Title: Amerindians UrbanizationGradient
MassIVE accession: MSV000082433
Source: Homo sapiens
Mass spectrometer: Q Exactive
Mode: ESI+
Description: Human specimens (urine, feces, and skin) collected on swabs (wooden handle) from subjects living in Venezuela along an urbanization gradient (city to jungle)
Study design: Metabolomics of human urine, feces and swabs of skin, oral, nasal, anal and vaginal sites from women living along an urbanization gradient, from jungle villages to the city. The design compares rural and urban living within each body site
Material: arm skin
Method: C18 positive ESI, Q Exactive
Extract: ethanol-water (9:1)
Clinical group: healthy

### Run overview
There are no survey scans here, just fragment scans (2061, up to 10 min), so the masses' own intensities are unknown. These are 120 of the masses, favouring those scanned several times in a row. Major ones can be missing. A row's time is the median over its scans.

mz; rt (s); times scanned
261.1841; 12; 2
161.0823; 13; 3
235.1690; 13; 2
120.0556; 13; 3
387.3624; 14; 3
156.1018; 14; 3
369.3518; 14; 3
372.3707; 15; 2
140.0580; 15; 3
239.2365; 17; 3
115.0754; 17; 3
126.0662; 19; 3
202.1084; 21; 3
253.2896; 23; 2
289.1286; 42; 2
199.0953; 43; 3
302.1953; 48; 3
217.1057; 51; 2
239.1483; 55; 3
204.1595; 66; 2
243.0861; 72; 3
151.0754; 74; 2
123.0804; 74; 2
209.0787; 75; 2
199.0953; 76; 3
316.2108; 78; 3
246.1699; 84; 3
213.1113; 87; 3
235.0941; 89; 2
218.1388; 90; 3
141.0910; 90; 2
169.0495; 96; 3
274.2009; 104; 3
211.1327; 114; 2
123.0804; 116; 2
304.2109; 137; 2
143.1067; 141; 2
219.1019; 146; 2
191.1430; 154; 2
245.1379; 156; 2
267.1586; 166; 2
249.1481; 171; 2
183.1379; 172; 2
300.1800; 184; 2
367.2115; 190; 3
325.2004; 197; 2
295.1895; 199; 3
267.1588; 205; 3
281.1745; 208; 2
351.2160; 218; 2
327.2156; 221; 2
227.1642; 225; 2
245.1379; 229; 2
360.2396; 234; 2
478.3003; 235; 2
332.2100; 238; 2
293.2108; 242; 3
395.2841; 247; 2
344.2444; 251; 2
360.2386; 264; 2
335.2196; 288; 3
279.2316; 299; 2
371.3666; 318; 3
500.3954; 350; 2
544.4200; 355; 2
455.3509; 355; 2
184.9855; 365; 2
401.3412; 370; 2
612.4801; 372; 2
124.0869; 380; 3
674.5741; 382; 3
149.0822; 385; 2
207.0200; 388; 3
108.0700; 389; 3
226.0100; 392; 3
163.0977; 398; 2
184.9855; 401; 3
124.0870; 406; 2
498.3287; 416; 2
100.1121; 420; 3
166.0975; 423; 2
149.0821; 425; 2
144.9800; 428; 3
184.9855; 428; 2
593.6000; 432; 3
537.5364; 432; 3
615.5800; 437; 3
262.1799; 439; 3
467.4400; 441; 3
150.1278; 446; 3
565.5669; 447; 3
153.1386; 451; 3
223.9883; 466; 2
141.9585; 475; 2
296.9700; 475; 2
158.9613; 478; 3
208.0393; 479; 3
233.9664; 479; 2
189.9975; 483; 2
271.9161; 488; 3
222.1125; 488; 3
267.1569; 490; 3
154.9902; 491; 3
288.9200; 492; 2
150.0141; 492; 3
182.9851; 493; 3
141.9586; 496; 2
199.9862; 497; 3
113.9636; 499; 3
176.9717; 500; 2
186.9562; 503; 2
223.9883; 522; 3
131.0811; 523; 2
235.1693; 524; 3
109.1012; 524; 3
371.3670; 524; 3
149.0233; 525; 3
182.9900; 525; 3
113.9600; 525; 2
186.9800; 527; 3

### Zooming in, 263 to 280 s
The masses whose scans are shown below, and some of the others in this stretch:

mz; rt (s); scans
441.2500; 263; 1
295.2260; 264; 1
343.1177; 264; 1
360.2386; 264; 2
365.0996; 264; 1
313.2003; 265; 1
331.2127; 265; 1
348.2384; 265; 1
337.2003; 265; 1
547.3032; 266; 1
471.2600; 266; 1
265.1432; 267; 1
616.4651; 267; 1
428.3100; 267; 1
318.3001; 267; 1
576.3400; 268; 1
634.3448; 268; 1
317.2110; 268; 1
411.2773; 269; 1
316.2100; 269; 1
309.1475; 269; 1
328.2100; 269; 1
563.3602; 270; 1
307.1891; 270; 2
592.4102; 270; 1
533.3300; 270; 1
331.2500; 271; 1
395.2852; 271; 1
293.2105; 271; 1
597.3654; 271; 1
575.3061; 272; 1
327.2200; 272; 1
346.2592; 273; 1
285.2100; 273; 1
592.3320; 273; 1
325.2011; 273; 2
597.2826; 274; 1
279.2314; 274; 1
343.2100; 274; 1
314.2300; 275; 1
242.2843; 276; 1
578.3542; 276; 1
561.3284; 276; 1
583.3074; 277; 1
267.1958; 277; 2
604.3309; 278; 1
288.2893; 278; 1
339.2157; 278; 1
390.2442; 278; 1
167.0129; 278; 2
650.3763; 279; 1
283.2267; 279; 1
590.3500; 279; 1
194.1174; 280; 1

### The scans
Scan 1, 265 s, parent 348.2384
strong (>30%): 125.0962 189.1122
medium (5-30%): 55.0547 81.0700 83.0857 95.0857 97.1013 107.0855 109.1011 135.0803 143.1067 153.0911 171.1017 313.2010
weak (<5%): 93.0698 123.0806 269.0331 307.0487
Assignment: Likely formula C17H30O6 ([M+NH4]+, ion C17H34NO6+). Estimated probability 0.99. Class: Fatty Acyls.
Assigned peaks: 55.0547: C4H7+; 81.0700: C6H9+; 83.0857: C6H11+; 93.0698: C7H9+; 95.0857: C7H11+; 97.1013: C7H13+; 107.0855: C8H11+; 109.1011: C8H13+; 135.0803: C9H11O+; 143.1067: C8H15O2+; 153.0911: C9H13O2+; 171.1017: C9H15O3+ loss of C8H19NO3; 189.1122: C9H17O4+ loss of C8H17NO2; 313.2010: C17H29O5+ loss of H2O + NH3

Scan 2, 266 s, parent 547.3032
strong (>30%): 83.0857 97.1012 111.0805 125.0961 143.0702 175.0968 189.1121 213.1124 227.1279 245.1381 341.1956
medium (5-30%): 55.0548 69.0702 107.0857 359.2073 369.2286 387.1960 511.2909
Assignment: Fragments with one fitting formula: 111.0805 C7H11O+, 107.0857 C8H11+, 97.1012 C7H13+, 83.0857 C6H11+, 69.0702 C5H9+, 55.0548 C4H7+. Tentative formulas, best first: C27H48O9P+, score 0.37; C29H43N2O8+, score 0.09; C26H47N2O8S+, score 0.09.

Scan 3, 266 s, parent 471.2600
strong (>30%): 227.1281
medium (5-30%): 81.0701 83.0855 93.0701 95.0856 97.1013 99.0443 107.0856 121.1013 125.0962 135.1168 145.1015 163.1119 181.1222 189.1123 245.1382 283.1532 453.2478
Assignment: Likely formula C24H38O9 ([M+H]+, ion C24H39O9+). Estimated probability 0.83.
Assigned peaks: 81.0701: C6H9+; 83.0855: C6H11+; 93.0701: C7H9+; 95.0856: C7H11+; 97.1013: C7H13+; 99.0443: C5H7O2+; 107.0856: C8H11+; 135.1168: C10H15+; 145.1015: C11H13+; 163.1119: C11H15O+; 181.1222: C11H17O2+; 189.1123: C9H17O4+; 227.1281: C12H19O4+; 245.1382: C12H21O5+; 283.1532: C15H23O5+ loss of C9H16O4; 453.2478: C24H37O8+ loss of H2O

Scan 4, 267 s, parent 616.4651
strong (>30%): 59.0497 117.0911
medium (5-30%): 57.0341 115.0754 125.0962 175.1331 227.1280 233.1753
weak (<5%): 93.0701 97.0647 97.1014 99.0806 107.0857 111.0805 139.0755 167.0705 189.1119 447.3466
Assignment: [M+NH4]+ of C30H62O11, probably PPG (10), CC(O)COC(C)COC(C)COC(C)COC(C)COC(C)COC(C)COC(C)COC(C)COC(C)CO. Estimated probability 0.80. Class: Organooxygen compounds.
Assigned peaks: 57.0341: C3H5O+; 59.0497: C3H7O+; 115.0754: C6H11O2+; 117.0911: C6H13O2+; 175.1331: C9H19O3+; 227.1280: C12H19O4+; 233.1753: C12H25O4+
Possible structures for C30H62O11 [M+NH4]+ (probability): PPG (10), CC(O)COC(C)COC(C)COC(C)COC(C)COC(C)COC(C)COC(C)COC(C)COC(C)CO 0.80; CC(O)COC(C)COC(C)COC(C)COC(C)COCC(C)OCC(C)OCC(C)OCC(C)OCC(C)O 0.06; other 0.14

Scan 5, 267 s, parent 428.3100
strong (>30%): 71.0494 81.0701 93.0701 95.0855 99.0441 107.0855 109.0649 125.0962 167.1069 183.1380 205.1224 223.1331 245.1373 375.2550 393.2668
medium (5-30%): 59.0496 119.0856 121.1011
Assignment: Fragments with one fitting formula: 119.0856 C9H11+, 109.0649 C7H9O+, 107.0855 C8H11+, 99.0441 C5H7O2+, 95.0855 C7H11+, 93.0701 C7H9+, 81.0701 C6H9+, 71.0494 C4H7O+, 59.0496 C3H7O+.

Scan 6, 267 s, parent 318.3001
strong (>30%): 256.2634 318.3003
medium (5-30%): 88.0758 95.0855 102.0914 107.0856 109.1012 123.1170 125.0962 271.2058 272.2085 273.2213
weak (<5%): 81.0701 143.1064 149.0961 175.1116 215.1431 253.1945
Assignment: Ion formula C18H40NO3+; adduct and structure open. Estimated probability 0.92.
Assigned peaks: 81.0701: C6H9+; 95.0855: C7H11+; 107.0856: C8H11+; 109.1012: C8H13+; 123.1170: C9H15+; 143.1064: C8H15O2+; 256.2634: C16H34NO+ loss of C2H6O2; 318.3003: C18H40NO3+ precursor

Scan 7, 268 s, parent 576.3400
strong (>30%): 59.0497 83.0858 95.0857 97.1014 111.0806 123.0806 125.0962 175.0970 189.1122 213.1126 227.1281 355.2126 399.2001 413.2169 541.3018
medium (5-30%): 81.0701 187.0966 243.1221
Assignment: Tentative composition C28H50NO11+. Estimated probability 0.56.
Assigned peaks: 59.0497: C3H7O+; 81.0701: C6H9+; 83.0858: C6H11+; 95.0857: C7H11+; 97.1014: C7H13+; 111.0806: C7H11O+; 175.0970: C8H15O4+; 187.0966: C9H15O4+; 189.1122: C9H17O4+; 213.1126: C11H17O4+; 227.1281: C12H19O4+; 243.1221: C12H19O5+; 355.2126: C19H31O6+; 399.2001: C20H31O8+ loss of C8H19NO3; 413.2169: C21H33O8+ loss of C7H17NO3; 541.3018: C28H45O10+ loss of H2O + NH3

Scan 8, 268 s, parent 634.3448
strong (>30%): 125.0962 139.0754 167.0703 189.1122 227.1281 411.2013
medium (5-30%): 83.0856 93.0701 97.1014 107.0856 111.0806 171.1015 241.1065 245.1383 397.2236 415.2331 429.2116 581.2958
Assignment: Tentative composition C30H52NO13+. Estimated probability 0.69.
Assigned peaks: 83.0856: C6H11+; 93.0701: C7H9+; 97.1014: C7H13+; 107.0856: C8H11+; 111.0806: C7H11O+; 139.0754: C8H11O2+; 167.0703: C9H11O3+; 171.1015: C9H15O3+; 189.1122: C9H17O4+; 227.1281: C12H19O4+; 241.1065: C12H17O5+; 245.1383: C12H21O5+; 397.2236: C21H33O7+; 411.2013: C21H31O8+; 415.2331: C21H35O8+; 429.2116: C21H33O9+; 581.2958: C30H45O11+ loss of 2 H2O + NH3

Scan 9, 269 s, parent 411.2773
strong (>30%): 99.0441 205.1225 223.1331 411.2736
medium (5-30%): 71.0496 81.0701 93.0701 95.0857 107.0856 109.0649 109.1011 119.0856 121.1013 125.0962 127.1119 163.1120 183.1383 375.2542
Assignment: Fragments with one fitting formula: 163.1120 C11H15O+, 127.1119 C8H15O+, 119.0856 C9H11+, 109.1011 C8H13+, 109.0649 C7H9O+, 107.0856 C8H11+, 99.0441 C5H7O2+, 95.0857 C7H11+, 93.0701 C7H9+, 81.0701 C6H9+, 71.0496 C4H7O+. Tentative formulas, best first: C22H40N2O3P+, score 0.19; C20H43O6S+, score 0.09.

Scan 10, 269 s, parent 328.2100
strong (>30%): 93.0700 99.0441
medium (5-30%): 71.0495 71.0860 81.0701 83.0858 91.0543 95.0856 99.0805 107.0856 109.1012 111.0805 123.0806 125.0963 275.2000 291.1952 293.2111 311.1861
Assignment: Tentative composition C17H30NO5+. This scan alone may not settle the call. Estimated probability 0.71.
Assigned peaks: 71.0495: C4H7O+; 71.0860: C5H11+; 81.0701: C6H9+; 83.0858: C6H11+; 91.0543: C7H7+; 93.0700: C7H9+; 95.0856: C7H11+; 99.0441: C5H7O2+; 99.0805: C6H11O+; 107.0856: C8H11+; 109.1012: C8H13+; 111.0805: C7H11O+; 311.1861: C17H27O5+ loss of NH3

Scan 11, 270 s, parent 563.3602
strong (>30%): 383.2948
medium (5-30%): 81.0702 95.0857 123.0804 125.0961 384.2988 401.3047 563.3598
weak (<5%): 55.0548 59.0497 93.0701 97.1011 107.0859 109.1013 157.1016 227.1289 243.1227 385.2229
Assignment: Fragments with one fitting formula: 95.0857 C7H11+, 81.0702 C6H9+. Tentative formulas, best first: C32H51O8+, score 0.20.

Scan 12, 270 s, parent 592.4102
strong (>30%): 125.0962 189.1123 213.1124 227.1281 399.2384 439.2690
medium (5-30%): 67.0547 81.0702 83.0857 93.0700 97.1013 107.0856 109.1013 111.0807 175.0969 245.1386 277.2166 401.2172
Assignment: Fragments with one fitting formula: 111.0807 C7H11O+, 109.1013 C8H13+, 107.0856 C8H11+, 97.1013 C7H13+, 93.0700 C7H9+, 83.0857 C6H11+, 81.0702 C6H9+, 67.0547 C5H7+.

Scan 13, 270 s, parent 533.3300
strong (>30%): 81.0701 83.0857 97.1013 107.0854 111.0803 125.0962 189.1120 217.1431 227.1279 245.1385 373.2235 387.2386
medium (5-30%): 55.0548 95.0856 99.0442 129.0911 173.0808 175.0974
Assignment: Tentative composition C27H49O10+.
Assigned peaks: 55.0548: C4H7+; 81.0701: C6H9+; 83.0857: C6H11+; 95.0856: C7H11+; 97.1013: C7H13+; 99.0442: C5H7O2+; 107.0854: C8H11+; 111.0803: C7H11O+; 129.0911: C7H13O2+; 173.0808: C8H13O4+; 175.0974: C8H15O4+; 189.1120: C9H17O4+; 217.1431: C11H21O4+; 227.1279: C12H19O4+; 245.1385: C12H21O5+; 373.2235: C19H33O7+ loss of C8H16O3; 387.2386: C20H35O7+ loss of C7H14O3

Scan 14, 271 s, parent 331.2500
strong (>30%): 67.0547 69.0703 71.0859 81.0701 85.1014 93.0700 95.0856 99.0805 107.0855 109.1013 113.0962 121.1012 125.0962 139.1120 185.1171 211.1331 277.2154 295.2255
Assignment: Likely formula C18H34O5 ([M+H]+, ion C18H35O5+). Estimated probability 0.93.
Assigned peaks: 67.0547: C5H7+; 69.0703: C5H9+; 71.0859: C5H11+; 81.0701: C6H9+; 85.1014: C6H13+; 93.0700: C7H9+; 95.0856: C7H11+; 99.0805: C6H11O+; 107.0855: C8H11+; 109.1013: C8H13+; 113.0962: C7H13O+; 139.1120: C9H15O+ loss of C9H20O4; 185.1171: C10H17O3+ loss of C8H18O2; 277.2154: C18H29O2+ loss of 3 H2O; 295.2255: C18H31O3+ loss of 2 H2O

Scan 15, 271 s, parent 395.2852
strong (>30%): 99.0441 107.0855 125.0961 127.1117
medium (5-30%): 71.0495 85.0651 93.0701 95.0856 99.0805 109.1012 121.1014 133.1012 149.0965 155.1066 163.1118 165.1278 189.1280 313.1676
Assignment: Fragments with one fitting formula: 165.1278 C11H17O+, 149.0965 C10H13O+, 109.1012 C8H13+, 107.0855 C8H11+, 99.0805 C6H11O+, 95.0856 C7H11+, 93.0701 C7H9+, 85.0651 C5H9O+, 71.0495 C4H7O+.

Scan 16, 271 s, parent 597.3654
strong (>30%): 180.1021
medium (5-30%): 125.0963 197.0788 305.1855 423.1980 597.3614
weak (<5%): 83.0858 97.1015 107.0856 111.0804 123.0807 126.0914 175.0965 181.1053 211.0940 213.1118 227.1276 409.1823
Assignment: [M+H]+ of C33H48N4O6, probably Stercobilinogen, CCC1C(=O)NC(Cc2[nH]c(Cc3[nH]c(CC4NC(=O)C(C)C4CC)c(C)c3CCC(=O)O)c(CCC(=O)O)c2C)C1C. Estimated probability 0.71.
Assigned peaks: 83.0858: C6H11+; 180.1021: C10H14NO2+; 305.1855: C17H25N2O3+; 597.3614: C33H49N4O6+ precursor
Possible structures for C33H48N4O6 [M+H]+ (probability): Stercobilinogen, CCC1C(=O)NC(Cc2[nH]c(Cc3[nH]c(CC4NC(=O)C(C)C4CC)c(C)c3CCC(=O)O)c(CCC(=O)O)c2C)C1C 0.71; other 0.29

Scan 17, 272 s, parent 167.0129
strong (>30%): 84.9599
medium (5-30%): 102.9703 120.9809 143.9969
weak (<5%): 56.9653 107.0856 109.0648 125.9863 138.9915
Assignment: Likely inorganic or metal-containing ion. Estimated probability 0.80.

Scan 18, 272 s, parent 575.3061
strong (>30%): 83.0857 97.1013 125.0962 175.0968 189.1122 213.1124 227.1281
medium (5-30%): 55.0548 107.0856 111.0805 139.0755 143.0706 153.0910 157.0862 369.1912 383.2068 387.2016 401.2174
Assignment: Tentative composition C28H47O12+.
Assigned peaks: 55.0548: C4H7+; 83.0857: C6H11+; 97.1013: C7H13+; 107.0856: C8H11+; 111.0805: C7H11O+; 139.0755: C8H11O2+; 143.0706: C7H11O3+; 153.0910: C9H13O2+; 157.0862: C8H13O3+; 175.0968: C8H15O4+; 189.1122: C9H17O4+; 213.1124: C11H17O4+; 227.1281: C12H19O4+; 369.1912: C19H29O7+; 383.2068: C20H31O7+ loss of C8H16O5; 387.2016: C19H31O8+ loss of C9H16O4; 401.2174: C20H33O8+ loss of C8H14O4

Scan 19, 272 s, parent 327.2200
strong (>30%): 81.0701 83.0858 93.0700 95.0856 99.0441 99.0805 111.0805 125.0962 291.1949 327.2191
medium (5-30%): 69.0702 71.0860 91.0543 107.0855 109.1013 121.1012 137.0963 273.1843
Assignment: Fragments with one fitting formula: 137.0963 C9H13O+, 109.1013 C8H13+, 107.0855 C8H11+, 99.0805 C6H11O+, 95.0856 C7H11+, 93.0700 C7H9+, 91.0543 C7H7+, 83.0858 C6H11+, 81.0701 C6H9+, 71.0860 C5H11+, 69.0702 C5H9+.

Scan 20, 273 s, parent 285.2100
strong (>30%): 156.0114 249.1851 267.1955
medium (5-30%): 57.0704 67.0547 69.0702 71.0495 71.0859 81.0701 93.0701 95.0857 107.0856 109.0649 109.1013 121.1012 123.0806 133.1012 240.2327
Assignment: Fragments with one fitting formula: 109.1013 C8H13+, 107.0856 C8H11+, 95.0857 C7H11+, 93.0701 C7H9+, 81.0701 C6H9+, 71.0859 C5H11+, 71.0495 C4H7O+, 69.0702 C5H9+, 67.0547 C5H7+, 57.0704 C4H9+.

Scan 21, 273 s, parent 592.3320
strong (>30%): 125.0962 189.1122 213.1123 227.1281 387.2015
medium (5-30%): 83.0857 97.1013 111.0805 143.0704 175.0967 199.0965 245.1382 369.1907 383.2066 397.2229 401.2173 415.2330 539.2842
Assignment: Tentative composition C28H50NO12+.
Assigned peaks: 83.0857: C6H11+; 97.1013: C7H13+; 111.0805: C7H11O+; 143.0704: C7H11O3+; 175.0967: C8H15O4+; 189.1122: C9H17O4+; 199.0965: C10H15O4+; 213.1123: C11H17O4+; 227.1281: C12H19O4+; 245.1382: C12H21O5+; 369.1907: C19H29O7+; 383.2066: C20H31O7+; 387.2015: C19H31O8+; 397.2229: C21H33O7+ loss of C7H17NO5; 401.2173: C20H33O8+ loss of C8H17NO4; 415.2330: C21H35O8+ loss of C7H15NO4; 539.2842: C28H43O10+ loss of 2 H2O + NH3

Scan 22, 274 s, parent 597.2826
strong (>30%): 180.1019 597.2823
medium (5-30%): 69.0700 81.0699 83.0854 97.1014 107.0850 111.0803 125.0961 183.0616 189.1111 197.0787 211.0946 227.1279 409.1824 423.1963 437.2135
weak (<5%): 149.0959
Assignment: Fragments with one fitting formula: 107.0850 C8H11+, 97.1014 C7H13+, 83.0854 C6H11+, 81.0699 C6H9+, 69.0700 C5H9+.

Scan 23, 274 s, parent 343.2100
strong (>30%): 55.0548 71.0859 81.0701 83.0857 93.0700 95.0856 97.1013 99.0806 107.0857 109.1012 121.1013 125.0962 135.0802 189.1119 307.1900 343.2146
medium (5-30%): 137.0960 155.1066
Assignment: Losses from the precursor: 2 H2O to 307.1900. Fragments with one fitting formula: 109.1012 C8H13+, 107.0857 C8H11+, 99.0806 C6H11O+, 97.1013 C7H13+, 95.0856 C7H11+, 93.0700 C7H9+, 83.0857 C6H11+, 81.0701 C6H9+, 71.0859 C5H11+, 55.0548 C4H7+. Tentative formulas, best first: C18H31O6+, score 0.45. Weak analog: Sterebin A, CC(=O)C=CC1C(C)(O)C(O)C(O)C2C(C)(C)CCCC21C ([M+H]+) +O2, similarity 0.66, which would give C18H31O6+.

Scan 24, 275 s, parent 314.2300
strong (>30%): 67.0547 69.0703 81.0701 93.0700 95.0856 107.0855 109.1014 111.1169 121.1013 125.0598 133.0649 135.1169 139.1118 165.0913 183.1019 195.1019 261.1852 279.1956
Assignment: Tentative composition C17H32NO4+. Estimated probability 0.71.
Assigned peaks: 67.0547: C5H7+; 69.0703: C5H9+; 81.0701: C6H9+; 93.0700: C7H9+; 95.0856: C7H11+; 107.0855: C8H11+; 109.1014: C8H13+; 111.1169: C8H15+; 125.0598: C7H9O2+ loss of C10H23NO2; 133.0649: C9H9O+; 135.1169: C10H15+ loss of C7H17NO4; 139.1118: C9H15O+ loss of C8H17NO3; 165.0913: C10H13O2+; 183.1019: C10H15O3+ loss of C7H17NO; 261.1852: C17H25O2+ loss of 2 H2O + NH3; 279.1956: C17H27O3+ loss of H2O + NH3

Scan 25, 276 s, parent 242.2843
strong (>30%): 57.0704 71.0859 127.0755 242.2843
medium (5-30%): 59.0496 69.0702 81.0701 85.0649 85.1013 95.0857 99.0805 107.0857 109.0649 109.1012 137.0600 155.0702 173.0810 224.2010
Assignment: Ion formula C16H36N+; adduct and structure open.

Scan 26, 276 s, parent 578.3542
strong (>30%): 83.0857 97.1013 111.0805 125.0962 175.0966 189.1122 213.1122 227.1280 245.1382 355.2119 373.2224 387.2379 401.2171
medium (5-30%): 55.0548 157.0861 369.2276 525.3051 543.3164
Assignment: Tentative composition C28H52NO11+.
Assigned peaks: 55.0548: C4H7+; 83.0857: C6H11+; 97.1013: C7H13+; 111.0805: C7H11O+; 157.0861: C8H13O3+; 175.0966: C8H15O4+; 189.1122: C9H17O4+; 213.1122: C11H17O4+; 227.1280: C12H19O4+; 245.1382: C12H21O5+; 355.2119: C19H31O6+; 369.2276: C20H33O6+; 373.2224: C19H33O7+; 387.2379: C20H35O7+ loss of C8H17NO4; 401.2171: C20H33O8+ loss of C8H19NO3; 525.3051: C28H45O9+ loss of 2 H2O + NH3; 543.3164: C28H47O10+ loss of H2O + NH3

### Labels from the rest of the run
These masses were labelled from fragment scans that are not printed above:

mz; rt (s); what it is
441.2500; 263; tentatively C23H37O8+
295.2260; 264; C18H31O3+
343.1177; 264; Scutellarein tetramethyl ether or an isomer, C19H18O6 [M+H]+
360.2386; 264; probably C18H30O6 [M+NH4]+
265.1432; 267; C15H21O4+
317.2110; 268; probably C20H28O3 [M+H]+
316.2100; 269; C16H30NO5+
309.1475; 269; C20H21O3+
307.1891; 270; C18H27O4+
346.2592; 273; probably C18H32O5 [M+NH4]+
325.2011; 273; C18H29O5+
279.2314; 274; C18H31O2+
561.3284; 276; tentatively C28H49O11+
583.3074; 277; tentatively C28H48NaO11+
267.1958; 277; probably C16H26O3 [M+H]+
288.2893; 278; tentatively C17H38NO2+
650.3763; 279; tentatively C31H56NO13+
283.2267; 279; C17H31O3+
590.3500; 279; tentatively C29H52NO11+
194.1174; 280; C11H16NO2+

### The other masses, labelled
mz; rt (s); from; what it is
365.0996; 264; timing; probably [M+Na]+ of the molecule that gives 343.1177 (Scutellarein tetramethyl ether or an isomer)
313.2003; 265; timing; probably [M+H-H2O]+ of the molecule that gives 348.2384 (C17H30O6)
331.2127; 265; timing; probably [M+H]+ of the molecule that gives 348.2384 (C17H30O6)
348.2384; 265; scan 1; probably C17H30O6 [M+NH4]+
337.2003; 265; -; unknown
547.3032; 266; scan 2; unknown
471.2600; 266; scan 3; probably C24H38O9 [M+H]+
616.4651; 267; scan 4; likely PPG (10), C30H62O11 [M+NH4]+, usually a lab contaminant
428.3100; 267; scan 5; unknown
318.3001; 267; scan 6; C18H40NO3+
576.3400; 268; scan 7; tentatively C28H50NO11+
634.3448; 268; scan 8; tentatively C30H52NO13+
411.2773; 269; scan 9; unknown
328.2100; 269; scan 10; tentatively C17H30NO5+
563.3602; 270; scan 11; unknown
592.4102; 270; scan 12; unknown
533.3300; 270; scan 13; tentatively C27H49O10+
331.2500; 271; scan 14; probably C18H34O5 [M+H]+
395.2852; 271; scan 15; unknown
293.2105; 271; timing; probably [M+H-2H2O]+ of the molecule that gives 346.2592 (C18H32O5)
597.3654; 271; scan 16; likely Stercobilinogen, C33H48N4O6 [M+H]+
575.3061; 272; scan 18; tentatively C28H47O12+
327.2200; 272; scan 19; unknown
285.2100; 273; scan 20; unknown
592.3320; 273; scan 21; tentatively C28H50NO12+
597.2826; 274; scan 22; unknown
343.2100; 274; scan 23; unknown
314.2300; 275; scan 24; tentatively C17H32NO4+
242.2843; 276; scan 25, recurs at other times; probably C16H36N+ (perhaps background, or a peak's tail)
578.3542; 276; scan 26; tentatively C28H52NO11+
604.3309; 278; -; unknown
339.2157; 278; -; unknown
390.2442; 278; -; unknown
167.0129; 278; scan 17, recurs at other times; probably an inorganic or metal-containing ion (perhaps background, or a peak's tail)

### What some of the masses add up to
- At 264 s, 2 masses probably come from one molecule, Scutellarein tetramethyl ether or an isomer (C19H18O6): 343.1177 [M+H]+ and 365.0996 [M+Na]+.
- At 265 s, 3 masses probably come from one molecule, C17H30O6: 348.2384 [M+NH4]+, 331.2127 [M+H]+ and 313.2003 [M+H-H2O]+.
- At 273 s, 2 masses probably come from one molecule, C18H32O5: 346.2592 [M+NH4]+ and 293.2105 [M+H-2H2O]+.